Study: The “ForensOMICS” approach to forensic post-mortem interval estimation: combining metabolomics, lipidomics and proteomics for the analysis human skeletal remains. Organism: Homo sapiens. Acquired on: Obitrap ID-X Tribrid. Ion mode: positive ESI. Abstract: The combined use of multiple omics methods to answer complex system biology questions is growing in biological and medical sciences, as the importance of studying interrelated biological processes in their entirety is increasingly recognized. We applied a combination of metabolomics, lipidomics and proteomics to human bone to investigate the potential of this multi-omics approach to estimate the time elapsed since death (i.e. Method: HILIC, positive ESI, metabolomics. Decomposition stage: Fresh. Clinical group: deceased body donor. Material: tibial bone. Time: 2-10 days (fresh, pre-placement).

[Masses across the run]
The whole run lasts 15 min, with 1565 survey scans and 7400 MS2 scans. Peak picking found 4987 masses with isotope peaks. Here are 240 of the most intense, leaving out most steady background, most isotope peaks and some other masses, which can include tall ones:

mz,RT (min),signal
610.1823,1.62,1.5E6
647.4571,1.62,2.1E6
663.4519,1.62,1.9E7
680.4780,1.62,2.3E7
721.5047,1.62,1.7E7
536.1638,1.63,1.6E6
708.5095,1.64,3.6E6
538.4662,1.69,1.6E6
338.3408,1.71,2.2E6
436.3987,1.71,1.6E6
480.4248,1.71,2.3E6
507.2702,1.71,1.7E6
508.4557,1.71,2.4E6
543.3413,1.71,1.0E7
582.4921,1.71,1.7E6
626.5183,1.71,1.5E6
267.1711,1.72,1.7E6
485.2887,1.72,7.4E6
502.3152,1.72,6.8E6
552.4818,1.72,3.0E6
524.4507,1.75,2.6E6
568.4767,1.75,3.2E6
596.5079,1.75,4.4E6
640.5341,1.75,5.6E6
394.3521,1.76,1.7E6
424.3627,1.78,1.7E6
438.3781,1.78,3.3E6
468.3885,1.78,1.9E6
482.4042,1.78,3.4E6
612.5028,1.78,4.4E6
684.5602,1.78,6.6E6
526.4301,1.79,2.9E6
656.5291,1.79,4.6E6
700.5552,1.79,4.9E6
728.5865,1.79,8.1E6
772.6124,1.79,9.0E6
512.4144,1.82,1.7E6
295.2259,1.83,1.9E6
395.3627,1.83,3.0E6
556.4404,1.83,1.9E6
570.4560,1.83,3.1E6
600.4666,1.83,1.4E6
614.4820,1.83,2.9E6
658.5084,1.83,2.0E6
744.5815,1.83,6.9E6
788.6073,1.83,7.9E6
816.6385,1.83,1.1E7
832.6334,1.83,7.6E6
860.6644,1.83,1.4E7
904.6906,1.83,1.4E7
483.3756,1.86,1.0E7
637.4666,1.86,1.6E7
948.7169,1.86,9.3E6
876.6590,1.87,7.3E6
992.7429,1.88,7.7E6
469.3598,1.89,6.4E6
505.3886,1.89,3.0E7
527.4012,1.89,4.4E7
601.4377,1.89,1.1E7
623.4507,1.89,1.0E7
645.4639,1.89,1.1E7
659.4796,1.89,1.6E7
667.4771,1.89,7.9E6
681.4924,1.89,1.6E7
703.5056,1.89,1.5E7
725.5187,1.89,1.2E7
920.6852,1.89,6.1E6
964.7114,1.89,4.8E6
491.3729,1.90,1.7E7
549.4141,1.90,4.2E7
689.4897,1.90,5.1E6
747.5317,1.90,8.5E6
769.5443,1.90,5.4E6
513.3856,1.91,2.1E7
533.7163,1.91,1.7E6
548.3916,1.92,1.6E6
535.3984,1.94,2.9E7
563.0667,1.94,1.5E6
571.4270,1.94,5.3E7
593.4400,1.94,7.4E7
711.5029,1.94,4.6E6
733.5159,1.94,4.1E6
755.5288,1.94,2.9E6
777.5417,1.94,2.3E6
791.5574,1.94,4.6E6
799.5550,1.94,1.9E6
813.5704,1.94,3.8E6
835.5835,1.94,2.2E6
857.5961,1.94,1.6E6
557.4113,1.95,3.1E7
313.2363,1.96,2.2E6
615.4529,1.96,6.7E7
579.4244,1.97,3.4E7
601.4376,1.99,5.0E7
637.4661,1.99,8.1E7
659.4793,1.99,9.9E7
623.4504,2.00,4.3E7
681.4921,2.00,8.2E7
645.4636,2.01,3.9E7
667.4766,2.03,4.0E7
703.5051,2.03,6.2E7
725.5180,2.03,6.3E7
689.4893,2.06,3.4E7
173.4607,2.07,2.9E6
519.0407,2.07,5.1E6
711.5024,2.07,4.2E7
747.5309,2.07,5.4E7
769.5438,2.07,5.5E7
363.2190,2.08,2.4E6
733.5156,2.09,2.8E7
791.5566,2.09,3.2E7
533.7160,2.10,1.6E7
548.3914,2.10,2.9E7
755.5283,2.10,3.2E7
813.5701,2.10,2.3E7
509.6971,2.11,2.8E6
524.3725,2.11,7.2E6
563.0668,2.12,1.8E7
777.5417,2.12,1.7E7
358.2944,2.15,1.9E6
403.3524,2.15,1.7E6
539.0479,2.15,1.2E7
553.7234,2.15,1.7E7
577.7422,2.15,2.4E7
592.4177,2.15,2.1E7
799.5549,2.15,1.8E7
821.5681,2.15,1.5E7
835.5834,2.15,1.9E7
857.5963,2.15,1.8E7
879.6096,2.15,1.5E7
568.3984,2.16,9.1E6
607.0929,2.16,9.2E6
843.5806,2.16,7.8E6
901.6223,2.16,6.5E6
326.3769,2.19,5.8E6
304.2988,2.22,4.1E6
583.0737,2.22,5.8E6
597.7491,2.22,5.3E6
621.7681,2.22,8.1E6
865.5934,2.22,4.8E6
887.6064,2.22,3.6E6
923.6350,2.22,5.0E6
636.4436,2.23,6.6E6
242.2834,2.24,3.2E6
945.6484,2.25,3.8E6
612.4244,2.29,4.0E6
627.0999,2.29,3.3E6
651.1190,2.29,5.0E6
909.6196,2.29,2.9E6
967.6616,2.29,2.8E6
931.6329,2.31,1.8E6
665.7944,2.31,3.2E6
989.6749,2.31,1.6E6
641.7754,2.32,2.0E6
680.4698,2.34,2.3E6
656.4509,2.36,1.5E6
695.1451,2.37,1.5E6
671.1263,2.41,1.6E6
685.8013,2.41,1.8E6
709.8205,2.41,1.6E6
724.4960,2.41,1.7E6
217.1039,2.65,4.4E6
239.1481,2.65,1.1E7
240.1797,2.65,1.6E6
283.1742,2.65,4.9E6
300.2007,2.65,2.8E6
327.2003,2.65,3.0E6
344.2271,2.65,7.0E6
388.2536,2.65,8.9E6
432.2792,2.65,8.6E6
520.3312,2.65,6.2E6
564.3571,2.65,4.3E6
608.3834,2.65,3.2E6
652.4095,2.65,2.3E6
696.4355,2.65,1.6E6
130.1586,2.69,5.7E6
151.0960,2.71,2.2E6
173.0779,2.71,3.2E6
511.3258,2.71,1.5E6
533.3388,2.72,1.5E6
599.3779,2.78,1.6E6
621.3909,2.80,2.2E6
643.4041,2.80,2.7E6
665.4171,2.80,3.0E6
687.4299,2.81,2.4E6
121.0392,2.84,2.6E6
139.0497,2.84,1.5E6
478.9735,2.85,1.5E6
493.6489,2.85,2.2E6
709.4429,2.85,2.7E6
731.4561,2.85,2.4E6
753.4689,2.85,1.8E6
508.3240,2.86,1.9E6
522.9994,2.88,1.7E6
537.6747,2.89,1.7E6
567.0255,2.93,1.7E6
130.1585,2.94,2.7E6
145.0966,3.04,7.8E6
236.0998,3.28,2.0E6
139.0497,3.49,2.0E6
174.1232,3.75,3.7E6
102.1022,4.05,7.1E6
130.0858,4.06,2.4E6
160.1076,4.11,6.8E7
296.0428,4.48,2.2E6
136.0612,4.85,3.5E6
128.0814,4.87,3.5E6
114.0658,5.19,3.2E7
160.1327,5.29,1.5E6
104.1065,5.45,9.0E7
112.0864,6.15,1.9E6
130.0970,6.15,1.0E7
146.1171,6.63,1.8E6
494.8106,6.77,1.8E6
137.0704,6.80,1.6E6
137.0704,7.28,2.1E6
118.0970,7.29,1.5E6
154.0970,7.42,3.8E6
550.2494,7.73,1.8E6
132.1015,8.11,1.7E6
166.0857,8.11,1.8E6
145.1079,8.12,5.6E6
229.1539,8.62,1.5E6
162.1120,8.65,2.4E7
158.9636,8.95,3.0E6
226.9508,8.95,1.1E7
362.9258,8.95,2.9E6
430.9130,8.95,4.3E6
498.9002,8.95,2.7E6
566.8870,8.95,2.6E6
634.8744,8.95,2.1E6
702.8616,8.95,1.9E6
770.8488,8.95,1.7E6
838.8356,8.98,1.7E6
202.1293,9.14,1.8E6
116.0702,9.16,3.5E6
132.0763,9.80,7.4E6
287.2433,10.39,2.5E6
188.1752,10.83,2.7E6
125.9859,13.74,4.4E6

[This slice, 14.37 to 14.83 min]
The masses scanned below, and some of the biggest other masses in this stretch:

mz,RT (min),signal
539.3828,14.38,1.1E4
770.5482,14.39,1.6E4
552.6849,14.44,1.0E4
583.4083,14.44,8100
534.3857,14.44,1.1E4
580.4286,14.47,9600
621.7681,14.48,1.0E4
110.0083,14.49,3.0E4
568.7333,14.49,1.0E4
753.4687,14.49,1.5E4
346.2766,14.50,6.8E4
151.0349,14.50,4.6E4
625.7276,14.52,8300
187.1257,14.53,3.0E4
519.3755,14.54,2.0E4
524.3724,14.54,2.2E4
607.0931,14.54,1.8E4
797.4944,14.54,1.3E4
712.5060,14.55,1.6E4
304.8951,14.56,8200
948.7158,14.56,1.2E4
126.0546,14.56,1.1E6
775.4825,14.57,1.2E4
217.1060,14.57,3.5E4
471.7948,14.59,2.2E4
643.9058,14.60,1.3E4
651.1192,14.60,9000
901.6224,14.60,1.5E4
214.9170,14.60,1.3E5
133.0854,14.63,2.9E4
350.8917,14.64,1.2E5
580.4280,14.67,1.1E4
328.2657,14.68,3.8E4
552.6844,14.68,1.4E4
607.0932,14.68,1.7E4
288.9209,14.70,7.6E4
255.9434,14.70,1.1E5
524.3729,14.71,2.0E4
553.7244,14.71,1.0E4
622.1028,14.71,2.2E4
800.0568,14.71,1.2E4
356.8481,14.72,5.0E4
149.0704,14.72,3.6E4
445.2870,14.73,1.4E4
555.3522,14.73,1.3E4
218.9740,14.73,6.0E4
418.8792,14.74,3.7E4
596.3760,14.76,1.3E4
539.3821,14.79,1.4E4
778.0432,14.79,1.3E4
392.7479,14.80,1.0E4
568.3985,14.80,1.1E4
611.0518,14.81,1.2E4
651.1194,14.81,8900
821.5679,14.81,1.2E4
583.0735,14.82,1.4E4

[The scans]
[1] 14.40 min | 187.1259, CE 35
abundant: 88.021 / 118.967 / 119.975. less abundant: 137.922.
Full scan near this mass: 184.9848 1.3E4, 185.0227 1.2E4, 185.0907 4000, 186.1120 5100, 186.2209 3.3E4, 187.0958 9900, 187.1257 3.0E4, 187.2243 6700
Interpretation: Ion formula C9H19N2S+; adduct and structure open. A better scan would help confirm this. Much of the strong signal is not assigned to this ion.

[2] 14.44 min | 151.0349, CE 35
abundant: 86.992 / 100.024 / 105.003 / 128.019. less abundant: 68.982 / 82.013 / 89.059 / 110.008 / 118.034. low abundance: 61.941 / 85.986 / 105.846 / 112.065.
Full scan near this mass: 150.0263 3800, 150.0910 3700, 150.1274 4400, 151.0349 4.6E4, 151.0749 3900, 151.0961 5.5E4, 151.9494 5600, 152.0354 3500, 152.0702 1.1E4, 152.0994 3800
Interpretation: Reads as magnesium adduct ion (MgC5H7N2O2+). (p = 0.79) The spectrum may be mixed.

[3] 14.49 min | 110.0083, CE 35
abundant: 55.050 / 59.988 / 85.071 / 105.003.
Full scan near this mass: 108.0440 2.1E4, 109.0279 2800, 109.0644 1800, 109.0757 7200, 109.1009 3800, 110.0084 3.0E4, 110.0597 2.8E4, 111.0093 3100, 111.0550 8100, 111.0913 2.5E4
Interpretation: Reads as magnesium adduct ion (MgC3H4NO2+). A better scan would help confirm this. (p = 0.94)

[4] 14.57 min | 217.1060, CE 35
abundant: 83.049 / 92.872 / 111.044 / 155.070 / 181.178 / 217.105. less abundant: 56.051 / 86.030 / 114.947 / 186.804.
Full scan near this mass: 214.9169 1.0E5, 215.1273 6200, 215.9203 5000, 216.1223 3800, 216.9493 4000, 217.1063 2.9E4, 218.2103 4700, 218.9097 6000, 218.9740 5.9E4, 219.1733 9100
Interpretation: Tentative composition C10H17O5+. A better scan would help confirm this.

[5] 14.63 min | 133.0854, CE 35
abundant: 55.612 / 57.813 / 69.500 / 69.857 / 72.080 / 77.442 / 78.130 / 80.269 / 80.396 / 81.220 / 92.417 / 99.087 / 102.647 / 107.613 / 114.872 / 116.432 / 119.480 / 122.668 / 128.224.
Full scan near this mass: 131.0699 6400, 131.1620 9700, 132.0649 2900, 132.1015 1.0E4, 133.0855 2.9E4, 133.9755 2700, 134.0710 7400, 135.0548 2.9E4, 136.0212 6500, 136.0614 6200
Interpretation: Likely formula C6H12O3 ([M+H]+, ion C6H13O3+). Much of the strong signal is not assigned to this ion.

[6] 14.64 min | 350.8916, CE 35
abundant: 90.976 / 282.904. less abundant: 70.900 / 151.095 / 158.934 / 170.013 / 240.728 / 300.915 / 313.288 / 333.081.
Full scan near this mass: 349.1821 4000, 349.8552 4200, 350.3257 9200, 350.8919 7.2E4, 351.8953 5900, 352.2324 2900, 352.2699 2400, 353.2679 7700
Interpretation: Likely inorganic or metal-containing ion. (p = 0.65)

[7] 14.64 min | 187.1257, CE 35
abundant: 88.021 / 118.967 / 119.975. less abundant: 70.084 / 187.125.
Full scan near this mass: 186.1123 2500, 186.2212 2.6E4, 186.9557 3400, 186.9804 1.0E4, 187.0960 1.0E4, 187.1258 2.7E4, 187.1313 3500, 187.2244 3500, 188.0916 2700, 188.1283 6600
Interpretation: Ion formula C9H19N2S+; adduct and structure open. A better scan would help confirm this. Much of the strong signal is not assigned to this ion. The spectrum may be mixed.

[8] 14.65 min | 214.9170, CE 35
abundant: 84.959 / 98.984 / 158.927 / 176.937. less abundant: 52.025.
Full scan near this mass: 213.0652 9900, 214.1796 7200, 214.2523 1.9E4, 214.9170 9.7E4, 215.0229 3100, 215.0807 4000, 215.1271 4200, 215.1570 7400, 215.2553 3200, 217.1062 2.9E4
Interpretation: Tentative composition C5HClNaO4S+. Much of the strong signal is not assigned to this ion.

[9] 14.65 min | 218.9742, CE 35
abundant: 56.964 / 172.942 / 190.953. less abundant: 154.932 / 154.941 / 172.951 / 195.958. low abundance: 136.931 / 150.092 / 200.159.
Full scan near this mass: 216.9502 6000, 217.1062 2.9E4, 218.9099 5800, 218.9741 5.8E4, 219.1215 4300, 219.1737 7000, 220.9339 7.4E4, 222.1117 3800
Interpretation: Likely inorganic or metal-containing ion. (p = 0.80)

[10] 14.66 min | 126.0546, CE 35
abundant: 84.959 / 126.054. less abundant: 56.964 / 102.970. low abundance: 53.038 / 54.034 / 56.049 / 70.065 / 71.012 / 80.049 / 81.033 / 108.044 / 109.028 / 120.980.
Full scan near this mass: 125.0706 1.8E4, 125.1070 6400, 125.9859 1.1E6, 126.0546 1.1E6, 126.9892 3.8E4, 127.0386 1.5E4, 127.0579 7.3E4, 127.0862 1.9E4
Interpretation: Ion formula C6H8NO2+; adduct and structure open. Much of the strong signal is not assigned to this ion. The spectrum may be mixed.

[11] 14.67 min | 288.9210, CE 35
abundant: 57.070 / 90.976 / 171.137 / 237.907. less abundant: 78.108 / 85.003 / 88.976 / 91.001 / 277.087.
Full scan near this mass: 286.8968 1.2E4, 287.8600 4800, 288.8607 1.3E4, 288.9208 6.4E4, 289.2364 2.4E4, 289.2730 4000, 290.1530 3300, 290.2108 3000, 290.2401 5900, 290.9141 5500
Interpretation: No confident formula. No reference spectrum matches.

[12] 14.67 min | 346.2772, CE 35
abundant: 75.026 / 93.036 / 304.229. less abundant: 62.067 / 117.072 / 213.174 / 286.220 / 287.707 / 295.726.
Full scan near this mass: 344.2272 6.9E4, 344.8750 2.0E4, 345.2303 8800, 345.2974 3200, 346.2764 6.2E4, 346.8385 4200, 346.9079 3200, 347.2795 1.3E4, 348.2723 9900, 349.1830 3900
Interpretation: Precursor loses C3H6 to 304.229. Ranked ion formulas (unconfirmed): C19H40NO2S+ 0.31. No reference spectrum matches.

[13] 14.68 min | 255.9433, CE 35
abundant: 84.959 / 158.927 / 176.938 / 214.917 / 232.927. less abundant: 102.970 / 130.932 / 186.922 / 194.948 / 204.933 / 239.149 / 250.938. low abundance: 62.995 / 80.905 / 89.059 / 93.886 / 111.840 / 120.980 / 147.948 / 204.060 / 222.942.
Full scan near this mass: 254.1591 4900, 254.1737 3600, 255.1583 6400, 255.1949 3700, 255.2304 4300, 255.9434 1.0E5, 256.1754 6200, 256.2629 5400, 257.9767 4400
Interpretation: Likely inorganic or metal-containing ion. (p = 0.80)

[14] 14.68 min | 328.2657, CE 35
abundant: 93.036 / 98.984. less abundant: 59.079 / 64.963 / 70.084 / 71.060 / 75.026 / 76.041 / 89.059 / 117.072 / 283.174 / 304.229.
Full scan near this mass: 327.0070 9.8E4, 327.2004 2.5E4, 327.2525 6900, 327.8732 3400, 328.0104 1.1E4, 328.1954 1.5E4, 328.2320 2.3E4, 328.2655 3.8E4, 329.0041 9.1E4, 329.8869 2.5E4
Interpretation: No confident formula. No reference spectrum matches. The spectrum may be mixed.

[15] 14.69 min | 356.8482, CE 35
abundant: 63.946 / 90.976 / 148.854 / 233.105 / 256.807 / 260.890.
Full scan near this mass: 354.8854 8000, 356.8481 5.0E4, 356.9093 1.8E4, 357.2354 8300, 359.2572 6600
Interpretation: Likely inorganic or metal-containing ion. (p = 0.65)

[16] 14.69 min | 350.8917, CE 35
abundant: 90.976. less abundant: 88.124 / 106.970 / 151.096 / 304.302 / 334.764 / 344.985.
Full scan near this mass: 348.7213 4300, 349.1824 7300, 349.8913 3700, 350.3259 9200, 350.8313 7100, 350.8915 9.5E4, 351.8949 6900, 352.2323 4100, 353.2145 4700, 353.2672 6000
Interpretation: Likely inorganic or metal-containing ion. (p = 0.65)

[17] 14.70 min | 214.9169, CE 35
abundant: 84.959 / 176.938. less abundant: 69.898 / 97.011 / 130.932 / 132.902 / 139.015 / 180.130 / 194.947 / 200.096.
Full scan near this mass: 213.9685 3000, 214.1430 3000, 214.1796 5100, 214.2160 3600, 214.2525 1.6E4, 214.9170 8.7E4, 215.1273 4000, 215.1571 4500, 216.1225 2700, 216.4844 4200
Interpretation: Likely inorganic or metal-containing ion. (p = 0.65)

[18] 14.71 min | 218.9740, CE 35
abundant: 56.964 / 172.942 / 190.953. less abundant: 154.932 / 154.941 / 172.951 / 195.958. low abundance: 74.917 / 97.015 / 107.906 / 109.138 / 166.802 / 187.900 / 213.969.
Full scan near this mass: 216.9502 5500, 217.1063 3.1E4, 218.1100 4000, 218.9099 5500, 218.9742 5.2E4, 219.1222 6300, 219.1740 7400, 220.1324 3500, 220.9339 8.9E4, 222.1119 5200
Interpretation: Likely inorganic or metal-containing ion. (p = 0.80)

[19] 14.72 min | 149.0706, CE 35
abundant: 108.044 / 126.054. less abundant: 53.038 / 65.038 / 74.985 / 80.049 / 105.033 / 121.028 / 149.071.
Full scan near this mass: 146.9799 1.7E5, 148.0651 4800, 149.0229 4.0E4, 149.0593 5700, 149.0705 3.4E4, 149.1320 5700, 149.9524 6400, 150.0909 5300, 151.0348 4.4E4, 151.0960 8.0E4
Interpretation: Tentative composition C8H9N2O+. (p = 0.54) The spectrum may be mixed.
Assigned peaks: 53.038 C4H5+ (C4H4N2O lost) | 65.038 C5H5+ (C3H4N2O lost) | 80.049 C5H6N+ (C3H3NO lost) | 105.033 C7H5O+ (CH4N2 lost) | 108.044 C6H6NO+ (C2H3N lost) | 149.071 C8H9N2O+ precursor

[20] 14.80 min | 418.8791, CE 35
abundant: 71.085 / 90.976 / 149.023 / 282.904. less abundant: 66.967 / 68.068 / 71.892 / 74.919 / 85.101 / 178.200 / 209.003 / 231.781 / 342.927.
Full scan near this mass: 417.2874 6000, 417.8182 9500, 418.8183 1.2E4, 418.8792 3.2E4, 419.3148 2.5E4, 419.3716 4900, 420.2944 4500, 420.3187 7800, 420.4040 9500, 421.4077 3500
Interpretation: No confident formula. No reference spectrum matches. The spectrum may be mixed.

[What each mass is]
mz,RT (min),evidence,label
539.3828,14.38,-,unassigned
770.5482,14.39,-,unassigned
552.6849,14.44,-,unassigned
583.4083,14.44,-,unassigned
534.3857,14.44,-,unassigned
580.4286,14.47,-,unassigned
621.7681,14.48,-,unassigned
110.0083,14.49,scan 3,probably a magnesium adduct ion
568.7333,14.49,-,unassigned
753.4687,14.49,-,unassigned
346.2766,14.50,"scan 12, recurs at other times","unassigned (perhaps background, or a peak's tail)"
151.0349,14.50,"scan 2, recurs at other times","probably a magnesium adduct ion (perhaps background, or a peak's tail)"
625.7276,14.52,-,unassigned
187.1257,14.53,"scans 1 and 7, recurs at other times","probably C9H19N2S+ (the spectrum may be mixed) (perhaps background, or a peak's tail)"
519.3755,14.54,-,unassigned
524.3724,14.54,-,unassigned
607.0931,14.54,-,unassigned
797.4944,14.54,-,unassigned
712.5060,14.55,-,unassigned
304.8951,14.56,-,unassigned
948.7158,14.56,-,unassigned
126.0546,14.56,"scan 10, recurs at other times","probably C6H8NO2+ (the spectrum may be mixed) (perhaps background, or a peak's tail)"
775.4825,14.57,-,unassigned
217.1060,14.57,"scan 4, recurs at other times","tentatively C10H17O5+ (perhaps background, or a peak's tail)"
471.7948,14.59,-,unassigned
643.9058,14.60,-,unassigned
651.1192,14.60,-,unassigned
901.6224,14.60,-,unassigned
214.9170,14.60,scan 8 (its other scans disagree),tentatively C5HClNaO4S+ (the spectrum may be mixed)
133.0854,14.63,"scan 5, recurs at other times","probably C6H12O3 [M+H]+ (the spectrum may be mixed) (perhaps background, or a peak's tail)"
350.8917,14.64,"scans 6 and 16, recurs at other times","probably an inorganic or metal-containing ion (perhaps background, or a peak's tail)"
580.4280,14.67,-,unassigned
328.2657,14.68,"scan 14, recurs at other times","unassigned (perhaps background, or a peak's tail)"
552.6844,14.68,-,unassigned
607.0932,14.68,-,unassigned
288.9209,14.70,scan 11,unassigned
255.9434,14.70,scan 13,probably an inorganic or metal-containing ion
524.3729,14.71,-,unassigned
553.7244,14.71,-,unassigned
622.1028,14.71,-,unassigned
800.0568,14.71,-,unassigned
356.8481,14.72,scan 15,probably an inorganic or metal-containing ion
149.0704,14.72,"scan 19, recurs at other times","tentatively C8H9N2O+ (the spectrum may be mixed) (perhaps background, or a peak's tail)"
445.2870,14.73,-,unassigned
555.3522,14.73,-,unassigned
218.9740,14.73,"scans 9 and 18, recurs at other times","probably an inorganic or metal-containing ion (perhaps background, or a peak's tail)"
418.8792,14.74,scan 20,unassigned
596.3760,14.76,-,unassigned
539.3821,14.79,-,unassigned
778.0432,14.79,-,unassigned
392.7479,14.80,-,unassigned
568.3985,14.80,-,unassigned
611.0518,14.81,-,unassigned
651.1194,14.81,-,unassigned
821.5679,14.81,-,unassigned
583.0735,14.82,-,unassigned